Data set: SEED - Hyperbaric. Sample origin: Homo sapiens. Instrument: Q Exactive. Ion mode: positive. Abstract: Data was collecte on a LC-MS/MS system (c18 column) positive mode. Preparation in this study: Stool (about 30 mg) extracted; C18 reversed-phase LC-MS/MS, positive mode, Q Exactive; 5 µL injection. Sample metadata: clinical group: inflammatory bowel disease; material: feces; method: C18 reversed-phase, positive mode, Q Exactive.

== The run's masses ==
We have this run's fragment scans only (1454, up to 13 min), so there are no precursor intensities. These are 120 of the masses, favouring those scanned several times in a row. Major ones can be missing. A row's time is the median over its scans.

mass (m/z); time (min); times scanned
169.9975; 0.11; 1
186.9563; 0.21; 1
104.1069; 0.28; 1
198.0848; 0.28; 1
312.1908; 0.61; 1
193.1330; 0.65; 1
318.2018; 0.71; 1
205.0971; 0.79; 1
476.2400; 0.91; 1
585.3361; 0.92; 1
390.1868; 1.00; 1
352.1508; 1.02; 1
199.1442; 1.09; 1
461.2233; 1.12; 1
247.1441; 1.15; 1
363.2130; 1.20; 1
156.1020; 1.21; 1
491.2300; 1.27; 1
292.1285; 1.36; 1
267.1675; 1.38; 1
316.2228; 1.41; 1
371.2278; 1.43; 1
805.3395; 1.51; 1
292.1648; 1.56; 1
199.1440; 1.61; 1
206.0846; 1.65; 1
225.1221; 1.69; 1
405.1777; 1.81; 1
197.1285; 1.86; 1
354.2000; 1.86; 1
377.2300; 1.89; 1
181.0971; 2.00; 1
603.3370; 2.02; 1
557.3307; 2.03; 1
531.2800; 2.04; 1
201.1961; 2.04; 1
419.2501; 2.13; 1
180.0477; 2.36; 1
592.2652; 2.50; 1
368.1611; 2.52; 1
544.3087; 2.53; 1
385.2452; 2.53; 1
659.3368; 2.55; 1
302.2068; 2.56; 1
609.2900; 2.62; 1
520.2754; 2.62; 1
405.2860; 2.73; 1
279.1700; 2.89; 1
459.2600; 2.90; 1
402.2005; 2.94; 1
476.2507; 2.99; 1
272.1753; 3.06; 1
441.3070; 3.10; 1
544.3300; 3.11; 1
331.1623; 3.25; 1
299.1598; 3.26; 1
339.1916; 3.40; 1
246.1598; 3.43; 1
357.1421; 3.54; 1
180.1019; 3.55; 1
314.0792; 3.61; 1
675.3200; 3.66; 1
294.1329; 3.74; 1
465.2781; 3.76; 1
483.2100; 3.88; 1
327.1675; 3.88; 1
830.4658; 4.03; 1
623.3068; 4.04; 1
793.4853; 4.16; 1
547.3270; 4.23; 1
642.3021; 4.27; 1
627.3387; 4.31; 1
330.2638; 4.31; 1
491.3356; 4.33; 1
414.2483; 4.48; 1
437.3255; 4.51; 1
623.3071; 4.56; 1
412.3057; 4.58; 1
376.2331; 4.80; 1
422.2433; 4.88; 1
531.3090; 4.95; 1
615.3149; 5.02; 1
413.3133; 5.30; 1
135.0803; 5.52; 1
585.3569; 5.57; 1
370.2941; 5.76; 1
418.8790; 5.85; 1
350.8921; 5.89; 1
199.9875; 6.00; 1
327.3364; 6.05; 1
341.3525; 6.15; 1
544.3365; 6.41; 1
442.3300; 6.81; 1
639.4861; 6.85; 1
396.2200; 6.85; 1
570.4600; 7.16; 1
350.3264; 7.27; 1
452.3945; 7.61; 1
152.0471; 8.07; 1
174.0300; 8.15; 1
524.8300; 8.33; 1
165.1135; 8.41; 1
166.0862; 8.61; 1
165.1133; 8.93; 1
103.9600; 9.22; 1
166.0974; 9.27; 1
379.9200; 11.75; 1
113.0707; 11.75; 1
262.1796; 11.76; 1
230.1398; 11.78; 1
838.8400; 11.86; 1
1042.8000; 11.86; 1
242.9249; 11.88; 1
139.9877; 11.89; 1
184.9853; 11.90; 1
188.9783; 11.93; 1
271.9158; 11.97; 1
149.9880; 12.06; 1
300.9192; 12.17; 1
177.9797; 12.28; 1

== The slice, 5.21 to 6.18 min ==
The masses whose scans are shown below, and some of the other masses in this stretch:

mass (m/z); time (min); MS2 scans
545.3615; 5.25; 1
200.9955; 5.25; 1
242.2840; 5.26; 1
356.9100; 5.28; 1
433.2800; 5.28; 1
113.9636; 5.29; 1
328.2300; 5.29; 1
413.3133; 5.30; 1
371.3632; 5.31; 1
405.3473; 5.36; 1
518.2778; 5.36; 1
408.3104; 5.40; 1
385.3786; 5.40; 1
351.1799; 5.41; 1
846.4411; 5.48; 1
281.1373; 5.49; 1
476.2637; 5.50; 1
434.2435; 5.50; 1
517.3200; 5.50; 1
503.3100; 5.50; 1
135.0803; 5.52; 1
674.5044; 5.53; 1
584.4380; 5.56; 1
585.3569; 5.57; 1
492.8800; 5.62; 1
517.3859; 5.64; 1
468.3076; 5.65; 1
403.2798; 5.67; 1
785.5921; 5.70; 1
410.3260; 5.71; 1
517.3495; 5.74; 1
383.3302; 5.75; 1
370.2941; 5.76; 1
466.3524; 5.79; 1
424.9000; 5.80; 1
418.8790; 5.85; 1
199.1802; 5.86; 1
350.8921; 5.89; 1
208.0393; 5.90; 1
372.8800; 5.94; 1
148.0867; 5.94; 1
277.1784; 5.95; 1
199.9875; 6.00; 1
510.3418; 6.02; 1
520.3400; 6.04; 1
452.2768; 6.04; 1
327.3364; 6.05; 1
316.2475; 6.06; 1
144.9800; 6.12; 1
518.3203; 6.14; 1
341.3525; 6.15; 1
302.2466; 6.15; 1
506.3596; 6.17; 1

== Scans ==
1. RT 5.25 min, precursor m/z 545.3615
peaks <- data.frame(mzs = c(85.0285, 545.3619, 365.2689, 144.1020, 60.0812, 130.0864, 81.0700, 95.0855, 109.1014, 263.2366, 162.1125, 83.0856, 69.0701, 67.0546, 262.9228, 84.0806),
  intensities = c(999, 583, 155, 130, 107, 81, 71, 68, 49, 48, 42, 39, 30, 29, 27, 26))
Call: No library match. Tentative formulas, best first: C28H53N2O6S+ 0.55. If C28H53N2O6S+: assigned ions: 365.2689 C22H37O4+, 263.2366 C18H31O+, 162.1125 C7H16NO3+, 144.1020 C7H14NO2+, 130.0864 C6H12NO2+, 109.1014 C8H13+, 95.0855 C7H11+, 85.0285 C4H5O2+, 81.0700 C6H9+, 60.0812 C3H10N+.

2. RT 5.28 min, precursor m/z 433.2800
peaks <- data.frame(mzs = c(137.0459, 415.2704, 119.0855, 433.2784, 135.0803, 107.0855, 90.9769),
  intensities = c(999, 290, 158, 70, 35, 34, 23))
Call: Tentative composition C23H37N4O4+. Estimated probability 0.66.
Assigned peaks:
119.0855 C9H11+
137.0459 C5H5N4O+
415.2704 C23H35N4O3+
433.2784 C23H37N4O4+ (precursor)

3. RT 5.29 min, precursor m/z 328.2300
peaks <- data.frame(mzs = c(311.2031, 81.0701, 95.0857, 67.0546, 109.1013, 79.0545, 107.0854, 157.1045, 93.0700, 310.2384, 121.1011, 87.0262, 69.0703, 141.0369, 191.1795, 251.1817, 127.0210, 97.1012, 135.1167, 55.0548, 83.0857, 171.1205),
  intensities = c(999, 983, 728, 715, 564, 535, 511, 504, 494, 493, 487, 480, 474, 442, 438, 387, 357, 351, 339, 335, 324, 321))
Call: Tentative composition C18H34NO2S+. Estimated probability 0.89.
Assigned peaks:
55.0548 C4H7+
67.0546 C5H7+
69.0703 C5H9+
79.0545 C6H7+
81.0701 C6H9+
83.0857 C6H11+
87.0262 C4H7S+
93.0700 C7H9+
95.0857 C7H11+
97.1012 C7H13+
107.0854 C8H11+
109.1013 C8H13+
121.1011 C9H13+
127.0210 C6H7OS+
135.1167 C10H15+
141.0369 C7H9OS+
157.1045 C9H17S+
171.1205 C10H19S+
191.1795 C14H23+
311.2031 C18H31O2S+

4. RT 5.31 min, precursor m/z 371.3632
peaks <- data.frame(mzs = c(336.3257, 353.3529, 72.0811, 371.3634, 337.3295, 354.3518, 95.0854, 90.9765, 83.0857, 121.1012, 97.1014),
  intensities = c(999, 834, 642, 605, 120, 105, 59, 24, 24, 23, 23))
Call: C22H47N2O2+; most likely C22H46N2O2 as [M+H]+. No structure assigned. Estimated probability 0.98. Likely class: Fatty Acyls.
Possible structures for C22H46N2O2 [M+H]+ (probability):
CCCCCCC(O)CCCCCCCCCCC(=O)NCCCCN (in silico): 12%
CCCCCCCCC(O)CCCCCCCCC(=O)NCCCCN (in silico): 4%
CCCCCCCCCC(O)CCCCCCCC(=O)NCCCCN (in silico): 3%
not listed: 81%
Assigned peaks:
72.0811 C4H10N+
95.0854 C7H11+
336.3257 C22H42NO+
353.3529 C22H45N2O+
371.3634 C22H47N2O2+ (precursor)

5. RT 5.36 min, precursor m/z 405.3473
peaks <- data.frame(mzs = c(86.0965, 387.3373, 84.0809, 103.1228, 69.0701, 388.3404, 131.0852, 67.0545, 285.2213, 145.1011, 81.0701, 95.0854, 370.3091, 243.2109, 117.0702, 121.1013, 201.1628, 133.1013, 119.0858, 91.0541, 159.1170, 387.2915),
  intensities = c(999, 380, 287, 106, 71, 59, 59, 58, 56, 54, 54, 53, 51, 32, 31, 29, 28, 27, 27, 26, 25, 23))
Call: C25H45N2O2+; most likely C25H44N2O2 as [M+H]+. No structure assigned. Estimated probability 0.82.
Assigned peaks:
67.0545 C5H7+
69.0701 C5H9+
81.0701 C6H9+
84.0809 C5H10N+
86.0965 C5H12N+
95.0854 C7H11+
103.1228 C5H15N2+
131.0852 C10H11+
145.1011 C11H13+
370.3091 C25H40NO+
387.3373 C25H43N2O+

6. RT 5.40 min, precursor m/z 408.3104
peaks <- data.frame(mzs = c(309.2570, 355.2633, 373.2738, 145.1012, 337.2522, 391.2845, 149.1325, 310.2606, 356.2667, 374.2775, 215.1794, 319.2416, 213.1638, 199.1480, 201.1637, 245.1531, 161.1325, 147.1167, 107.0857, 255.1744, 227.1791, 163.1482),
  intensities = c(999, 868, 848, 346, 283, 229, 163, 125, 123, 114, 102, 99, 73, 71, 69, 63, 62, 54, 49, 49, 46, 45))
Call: Level 3: C24H38O4 | [M+NH4]+ | 12-Ketolithocholic acid or isomer | CC(CCC(=O)O)C1CCC2C3CCC4CC(O)CCC4(C)C3CC(=O)C12C. Class: Lipids and lipid-like molecules > Steroids and steroid derivatives.
Assigned peaks:
107.0857 C8H11+
145.1012 C11H13+
147.1167 C11H15+
149.1325 C11H17+
161.1325 C12H17+
163.1482 C12H19+
199.1480 C15H19+
201.1637 C15H21+
213.1638 C16H21+
215.1794 C16H23+
309.2570 C23H33+
337.2522 C24H33O+
355.2633 C24H35O2+
373.2738 C24H37O3+
391.2845 C24H39O4+

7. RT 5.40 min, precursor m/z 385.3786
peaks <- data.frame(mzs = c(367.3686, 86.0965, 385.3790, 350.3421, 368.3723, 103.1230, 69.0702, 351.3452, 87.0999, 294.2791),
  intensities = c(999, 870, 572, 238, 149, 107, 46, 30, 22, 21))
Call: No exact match. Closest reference: 3-hydroxylauroyl cadaverine, CCCCCCCCCC(O)CC(=O)NCCCCCN ([M+H]+ 301.2850), shifted by +84.0939 (+C6H12). Formula C23H48N2O2, [M+H]+. Probably C6H12 more (longer chain); the site is not known. The link is tentative.
Assigned peaks:
69.0702 C5H9+
86.0965 C5H12N+
103.1230 C5H15N2+
350.3421 C23H44NO+
367.3686 C23H47N2O+
385.3790 C23H49N2O2+ (precursor)

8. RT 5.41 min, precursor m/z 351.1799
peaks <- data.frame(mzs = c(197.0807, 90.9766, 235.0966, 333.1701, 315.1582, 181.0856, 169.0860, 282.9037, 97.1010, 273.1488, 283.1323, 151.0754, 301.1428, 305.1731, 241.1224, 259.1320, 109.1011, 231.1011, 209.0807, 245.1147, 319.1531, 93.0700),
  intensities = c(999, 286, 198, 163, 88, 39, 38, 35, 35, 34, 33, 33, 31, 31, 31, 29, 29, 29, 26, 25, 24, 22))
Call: C19H27O6+; most likely C19H26O6 as [M+H]+. No structure assigned. Estimated probability 0.80.
Assigned peaks:
197.0807 C10H13O4+
235.0966 C13H15O4+
315.1582 C19H23O4+
333.1701 C19H25O5+

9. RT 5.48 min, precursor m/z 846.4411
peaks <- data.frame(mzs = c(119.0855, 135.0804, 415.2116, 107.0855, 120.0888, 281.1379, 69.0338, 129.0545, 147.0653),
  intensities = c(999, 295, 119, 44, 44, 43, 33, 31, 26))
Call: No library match. No confident formula. Low-mass fragments fit 135.0804 C9H11O+, 119.0855 C9H11+.

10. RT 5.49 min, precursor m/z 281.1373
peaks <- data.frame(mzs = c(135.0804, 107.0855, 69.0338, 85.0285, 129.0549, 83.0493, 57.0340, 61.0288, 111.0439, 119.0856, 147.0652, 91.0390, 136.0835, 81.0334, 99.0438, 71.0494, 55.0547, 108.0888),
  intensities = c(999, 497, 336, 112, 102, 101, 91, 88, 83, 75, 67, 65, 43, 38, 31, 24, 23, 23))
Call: Composition C15H21O5+; not identified further. Estimated probability 1.00.
Possible structures for C15H22O6 [M+H-H2O]+ (probability):
Cc1ccc(C2OC(CO)C(O)C(C(O)CO)O2)cc1C: 27%
Cc1ccc(C2OCC(O)C(C(O)C(O)CO)O2)cc1C: 9%
Cc1ccc(C2OCC(O)C(C(O)C(O)CO)O2)c(C)c1: 7%
not listed: 57%
Assigned peaks:
57.0340 C3H5O+
61.0288 C2H5O2+
69.0338 C4H5O+
83.0493 C5H7O+
85.0285 C4H5O2+
91.0390 C3H7O3+
107.0855 C8H11+
111.0439 C6H7O2+
119.0856 C9H11+
129.0549 C6H9O3+
135.0804 C9H11O+
147.0652 C6H11O4+

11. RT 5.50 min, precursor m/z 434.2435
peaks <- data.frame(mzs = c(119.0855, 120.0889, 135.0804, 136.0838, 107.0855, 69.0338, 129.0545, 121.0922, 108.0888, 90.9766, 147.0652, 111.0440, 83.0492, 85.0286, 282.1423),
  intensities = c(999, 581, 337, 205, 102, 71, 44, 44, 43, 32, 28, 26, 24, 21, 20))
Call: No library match. Tentative formulas, best first: C26H32N3O3+ 0.80. The first would be C26H31N3O3 as [M+H]+. If C26H32N3O3+: assigned product ions: 135.0804 C9H11O+, 129.0545 C6H9O3+, 119.0855 C9H11+, 107.0855 C8H11+, 69.0338 C4H5O+.

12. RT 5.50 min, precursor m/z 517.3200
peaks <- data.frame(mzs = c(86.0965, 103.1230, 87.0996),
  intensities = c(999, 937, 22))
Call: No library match. No confident formula. Low-mass fragments fit 103.1230 C5H15N2+, 86.0965 C5H12N+. Possible markers: 86.0965 (leucine or isoleucine immonium).

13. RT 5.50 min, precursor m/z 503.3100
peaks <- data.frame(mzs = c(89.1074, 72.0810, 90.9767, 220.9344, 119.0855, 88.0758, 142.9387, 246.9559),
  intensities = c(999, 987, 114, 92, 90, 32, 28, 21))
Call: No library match. Tentative formulas, best first: C28H43N2O6+ 0.09. Low-mass fragments fit 119.0855 C9H11+, 89.1074 C4H13N2+, 72.0810 C4H10N+.

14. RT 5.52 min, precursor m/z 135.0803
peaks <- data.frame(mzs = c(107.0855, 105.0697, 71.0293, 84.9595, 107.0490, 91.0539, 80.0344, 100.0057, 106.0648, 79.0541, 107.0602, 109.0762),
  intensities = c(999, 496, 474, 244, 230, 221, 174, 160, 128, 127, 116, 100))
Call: C9H11O+; most likely C9H10O as [M+H]+. No structure assigned. Estimated probability 0.93. Likely class: Benzene and substituted derivatives.
Possible structures for C9H10O [M+H]+ (probability):
2,4-Dimethylbenzaldehyde, Cc1ccc(C=O)c(C)c1: 22%
3,4-Dimethylbenzaldehyde, Cc1ccc(C=O)cc1C: 9%
3,5-Dimethylbenzaldehyde, Cc1cc(C)cc(C=O)c1: 5%
2,3-Dimethylbenzaldehyde, Cc1cccc(C=O)c1C: 4%
not listed: 60%
Assigned peaks:
79.0541 C6H7+
91.0539 C7H7+
105.0697 C8H9+
107.0490 C7H7O+
107.0855 C8H11+

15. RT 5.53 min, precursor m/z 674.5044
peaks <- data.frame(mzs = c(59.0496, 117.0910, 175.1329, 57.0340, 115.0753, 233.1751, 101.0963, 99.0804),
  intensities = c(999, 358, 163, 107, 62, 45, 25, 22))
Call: PPG (11), CC(O)COC(C)COC(C)COC(C)COC(C)COC(C)COC(C)COC(C)COC(C)COC(C)COC(C)CO; C33H68O12, [M+NH4]+. No standard was run. Estimated probability 0.94. Likely class: Organooxygen compounds.
Possible structures for C33H68O12 [M+NH4]+ (probability):
PPG (11), CC(O)COC(C)COC(C)COC(C)COC(C)COC(C)COC(C)COC(C)COC(C)COC(C)COC(C)CO: 94%
not listed: 6%
Assigned peaks:
57.0340 C3H5O+
59.0496 C3H7O+
115.0753 C6H11O2+
117.0910 C6H13O2+
175.1329 C9H19O3+
233.1751 C12H25O4+

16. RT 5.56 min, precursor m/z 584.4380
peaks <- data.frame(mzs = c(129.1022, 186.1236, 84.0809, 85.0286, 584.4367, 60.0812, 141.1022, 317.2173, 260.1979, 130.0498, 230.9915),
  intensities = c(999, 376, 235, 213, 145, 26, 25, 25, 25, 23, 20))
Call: Composition C30H58N5O6+; not identified further. Estimated probability 0.98.
Assigned peaks:
84.0809 C5H10N+
85.0286 C4H5O2+
129.1022 C6H13N2O+
186.1236 C8H16N3O2+
584.4367 C30H58N5O6+ (precursor)

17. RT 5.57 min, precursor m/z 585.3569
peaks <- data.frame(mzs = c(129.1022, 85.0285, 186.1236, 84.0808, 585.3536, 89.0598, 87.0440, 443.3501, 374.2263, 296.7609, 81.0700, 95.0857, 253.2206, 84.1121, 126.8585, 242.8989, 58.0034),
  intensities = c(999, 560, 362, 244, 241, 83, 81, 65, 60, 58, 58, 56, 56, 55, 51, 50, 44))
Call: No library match. No confident formula. Low-mass fragments fit 129.1022 C6H13N2O+, 95.0857 C7H11+, 89.0598 C4H9O2+, 87.0440 C4H7O2+, 85.0285 C4H5O2+, 84.0808 C5H10N+, 81.0700 C6H9+. Possible markers: 84.0808 (lysine or pipecolate immonium).

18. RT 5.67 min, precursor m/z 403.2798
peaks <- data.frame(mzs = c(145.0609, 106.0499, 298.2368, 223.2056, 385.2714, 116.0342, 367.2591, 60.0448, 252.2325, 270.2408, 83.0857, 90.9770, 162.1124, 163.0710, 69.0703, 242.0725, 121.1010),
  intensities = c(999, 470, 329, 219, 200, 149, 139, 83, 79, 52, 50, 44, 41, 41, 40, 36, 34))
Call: C20H39N2O6+; most likely C20H38N2O6 as [M+H]+. No structure assigned. Estimated probability 1.00. Likely class: Carboxylic acids and derivatives.
Possible structures for C20H38N2O6 [M+H]+ (probability):
CC(C)CCCCCCCCCC(O)CC(=O)NCC(=O)NC(CO)C(=O)O (in silico): 12%
CCCCCCCCCCCCC(O)CC(=O)NCC(=O)NC(CO)C(=O)O (in silico): 6%
not listed: 82%
Assigned peaks:
60.0448 C2H6NO+
69.0703 C5H9+
83.0857 C6H11+
106.0499 C3H8NO3+
116.0342 C4H6NO3+
145.0609 C5H9N2O3+
162.1124 C7H16NO3+
163.0710 C5H11N2O4+
223.2056 C15H27O+
252.2325 C16H30NO+
298.2368 C17H32NO3+
367.2591 C20H35N2O4+
385.2714 C20H37N2O5+

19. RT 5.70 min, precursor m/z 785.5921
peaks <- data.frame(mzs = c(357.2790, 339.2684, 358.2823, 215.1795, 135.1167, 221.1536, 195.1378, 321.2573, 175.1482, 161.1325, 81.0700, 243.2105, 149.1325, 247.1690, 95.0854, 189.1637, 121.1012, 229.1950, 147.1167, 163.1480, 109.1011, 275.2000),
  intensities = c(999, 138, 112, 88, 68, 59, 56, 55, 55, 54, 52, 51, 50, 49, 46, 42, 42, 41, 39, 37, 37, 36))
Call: Composition C48H81O8+; not identified further. Estimated probability 1.00. Likely class: Steroids and steroid derivatives.
Assigned peaks:
81.0700 C6H9+
95.0854 C7H11+
121.1012 C9H13+
135.1167 C10H15+
149.1325 C11H17+
161.1325 C12H17+
175.1482 C13H19+
189.1637 C14H21+
195.1378 C12H19O2+
215.1795 C16H23+
221.1536 C14H21O2+
229.1950 C17H25+
243.2105 C18H27+
247.1690 C16H23O2+
321.2573 C24H33+
339.2684 C24H35O+
357.2790 C24H37O2+

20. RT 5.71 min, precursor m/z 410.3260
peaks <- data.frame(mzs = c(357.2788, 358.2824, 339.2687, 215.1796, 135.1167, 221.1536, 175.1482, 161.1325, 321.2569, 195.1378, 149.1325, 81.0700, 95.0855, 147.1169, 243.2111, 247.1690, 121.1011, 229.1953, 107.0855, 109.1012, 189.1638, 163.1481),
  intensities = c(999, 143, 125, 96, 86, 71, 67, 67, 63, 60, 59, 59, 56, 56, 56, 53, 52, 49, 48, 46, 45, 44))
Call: [M+NH4]+ of C24H40O4: ChenoDeoxyCholic acid, CC(CCC(=O)O)C1CCC2C3C(O)CC4CC(O)CCC4(C)C3CCC12C, or an isomer much like it. Estimated probability 0.91. Likely class: Steroids and steroid derivatives.
Assigned peaks:
81.0700 C6H9+
95.0855 C7H11+
107.0855 C8H11+
109.1012 C8H13+
121.1011 C9H13+
135.1167 C10H15+
147.1169 C11H15+
149.1325 C11H17+
161.1325 C12H17+
163.1481 C12H19+
175.1482 C13H19+
189.1638 C14H21+
195.1378 C12H19O2+
215.1796 C16H23+
221.1536 C14H21O2+
321.2569 C24H33+
339.2687 C24H35O+
357.2788 C24H37O2+

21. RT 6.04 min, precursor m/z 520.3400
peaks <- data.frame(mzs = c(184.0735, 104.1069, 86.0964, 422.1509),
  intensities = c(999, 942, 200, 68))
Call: C26H51NO7P+; most likely C26H50NO7P as [M+H]+. No structure assigned. Estimated probability 0.84. Likely class: Glycerophospholipids.
Assigned peaks:
86.0964 C5H12N+
104.1069 C5H14NO+
184.0735 C5H15NO4P+

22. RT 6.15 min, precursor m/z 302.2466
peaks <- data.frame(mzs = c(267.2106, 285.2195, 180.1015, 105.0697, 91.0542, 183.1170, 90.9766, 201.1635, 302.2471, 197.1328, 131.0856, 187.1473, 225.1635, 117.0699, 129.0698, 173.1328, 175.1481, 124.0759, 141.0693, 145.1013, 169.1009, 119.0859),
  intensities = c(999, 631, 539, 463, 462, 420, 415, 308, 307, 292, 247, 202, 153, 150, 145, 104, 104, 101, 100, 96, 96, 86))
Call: Tentative composition C20H32NO+. Estimated probability 0.76.
Assigned peaks:
91.0542 C7H7+
105.0697 C8H9+
117.0699 C9H9+
119.0859 C9H11+
124.0759 C7H10NO+
129.0698 C10H9+
131.0856 C10H11+
141.0693 C11H9+
145.1013 C11H13+
173.1328 C13H17+
175.1481 C13H19+
187.1473 C14H19+
201.1635 C15H21+
225.1635 C17H21+
267.2106 C20H27+
302.2471 C20H32NO+ (precursor)

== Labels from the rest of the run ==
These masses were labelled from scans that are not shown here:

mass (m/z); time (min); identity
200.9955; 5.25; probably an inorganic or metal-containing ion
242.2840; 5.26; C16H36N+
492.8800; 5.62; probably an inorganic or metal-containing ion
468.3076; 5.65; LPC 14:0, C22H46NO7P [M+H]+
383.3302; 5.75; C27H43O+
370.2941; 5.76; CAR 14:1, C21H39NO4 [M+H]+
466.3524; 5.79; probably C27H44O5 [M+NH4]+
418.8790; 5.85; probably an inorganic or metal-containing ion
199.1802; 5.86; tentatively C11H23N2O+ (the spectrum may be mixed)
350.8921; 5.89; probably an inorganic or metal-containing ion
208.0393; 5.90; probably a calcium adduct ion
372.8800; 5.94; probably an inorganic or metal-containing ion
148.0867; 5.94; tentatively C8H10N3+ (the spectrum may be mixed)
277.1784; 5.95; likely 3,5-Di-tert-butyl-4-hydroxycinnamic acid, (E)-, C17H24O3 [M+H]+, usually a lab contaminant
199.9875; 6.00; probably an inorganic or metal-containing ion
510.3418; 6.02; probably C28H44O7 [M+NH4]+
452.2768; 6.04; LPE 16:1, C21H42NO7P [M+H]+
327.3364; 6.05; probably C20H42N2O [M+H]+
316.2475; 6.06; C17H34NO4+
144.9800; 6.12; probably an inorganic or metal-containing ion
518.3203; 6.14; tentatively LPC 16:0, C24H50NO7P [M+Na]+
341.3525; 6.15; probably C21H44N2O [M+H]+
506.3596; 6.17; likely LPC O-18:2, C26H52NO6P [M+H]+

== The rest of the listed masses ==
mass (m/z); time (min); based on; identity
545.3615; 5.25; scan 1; not assigned
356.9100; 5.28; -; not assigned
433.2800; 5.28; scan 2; tentatively C23H37N4O4+
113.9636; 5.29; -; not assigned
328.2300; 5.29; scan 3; tentatively C18H34NO2S+
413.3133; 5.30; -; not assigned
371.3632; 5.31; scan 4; probably C22H46N2O2 [M+H]+
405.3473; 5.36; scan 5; probably C25H44N2O2 [M+H]+
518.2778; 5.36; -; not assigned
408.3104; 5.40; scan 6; tentatively 12-Ketolithocholic acid or an isomer, C24H38O4 [M+NH4]+
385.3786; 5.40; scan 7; probably C23H48N2O2 [M+H]+
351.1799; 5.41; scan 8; probably C19H26O6 [M+H]+
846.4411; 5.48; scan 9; not assigned
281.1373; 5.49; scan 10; C15H21O5+
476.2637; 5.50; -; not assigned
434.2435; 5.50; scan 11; not assigned
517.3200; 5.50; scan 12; not assigned
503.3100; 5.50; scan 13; not assigned
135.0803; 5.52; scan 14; probably C9H10O [M+H]+
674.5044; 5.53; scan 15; PPG (11), C33H68O12 [M+NH4]+, usually a lab contaminant
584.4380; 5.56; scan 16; C30H58N5O6+
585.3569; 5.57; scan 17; not assigned
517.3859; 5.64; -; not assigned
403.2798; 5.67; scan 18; probably C20H38N2O6 [M+H]+
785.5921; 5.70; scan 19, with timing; probably [2M+H]+ of the molecule that gives 410.3260 (ChenoDeoxyCholic acid or an isomer)
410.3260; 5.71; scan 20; ChenoDeoxyCholic acid or an isomer, C24H40O4 [M+NH4]+
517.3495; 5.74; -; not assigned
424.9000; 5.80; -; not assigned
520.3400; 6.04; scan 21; probably C26H50NO7P [M+H]+
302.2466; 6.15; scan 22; tentatively C20H32NO+

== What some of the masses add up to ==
- At 5.71 min, 2 masses probably come from one molecule, ChenoDeoxyCholic acid or an isomer (C24H40O4): 410.3260 [M+NH4]+ and 785.5921 [2M+H]+.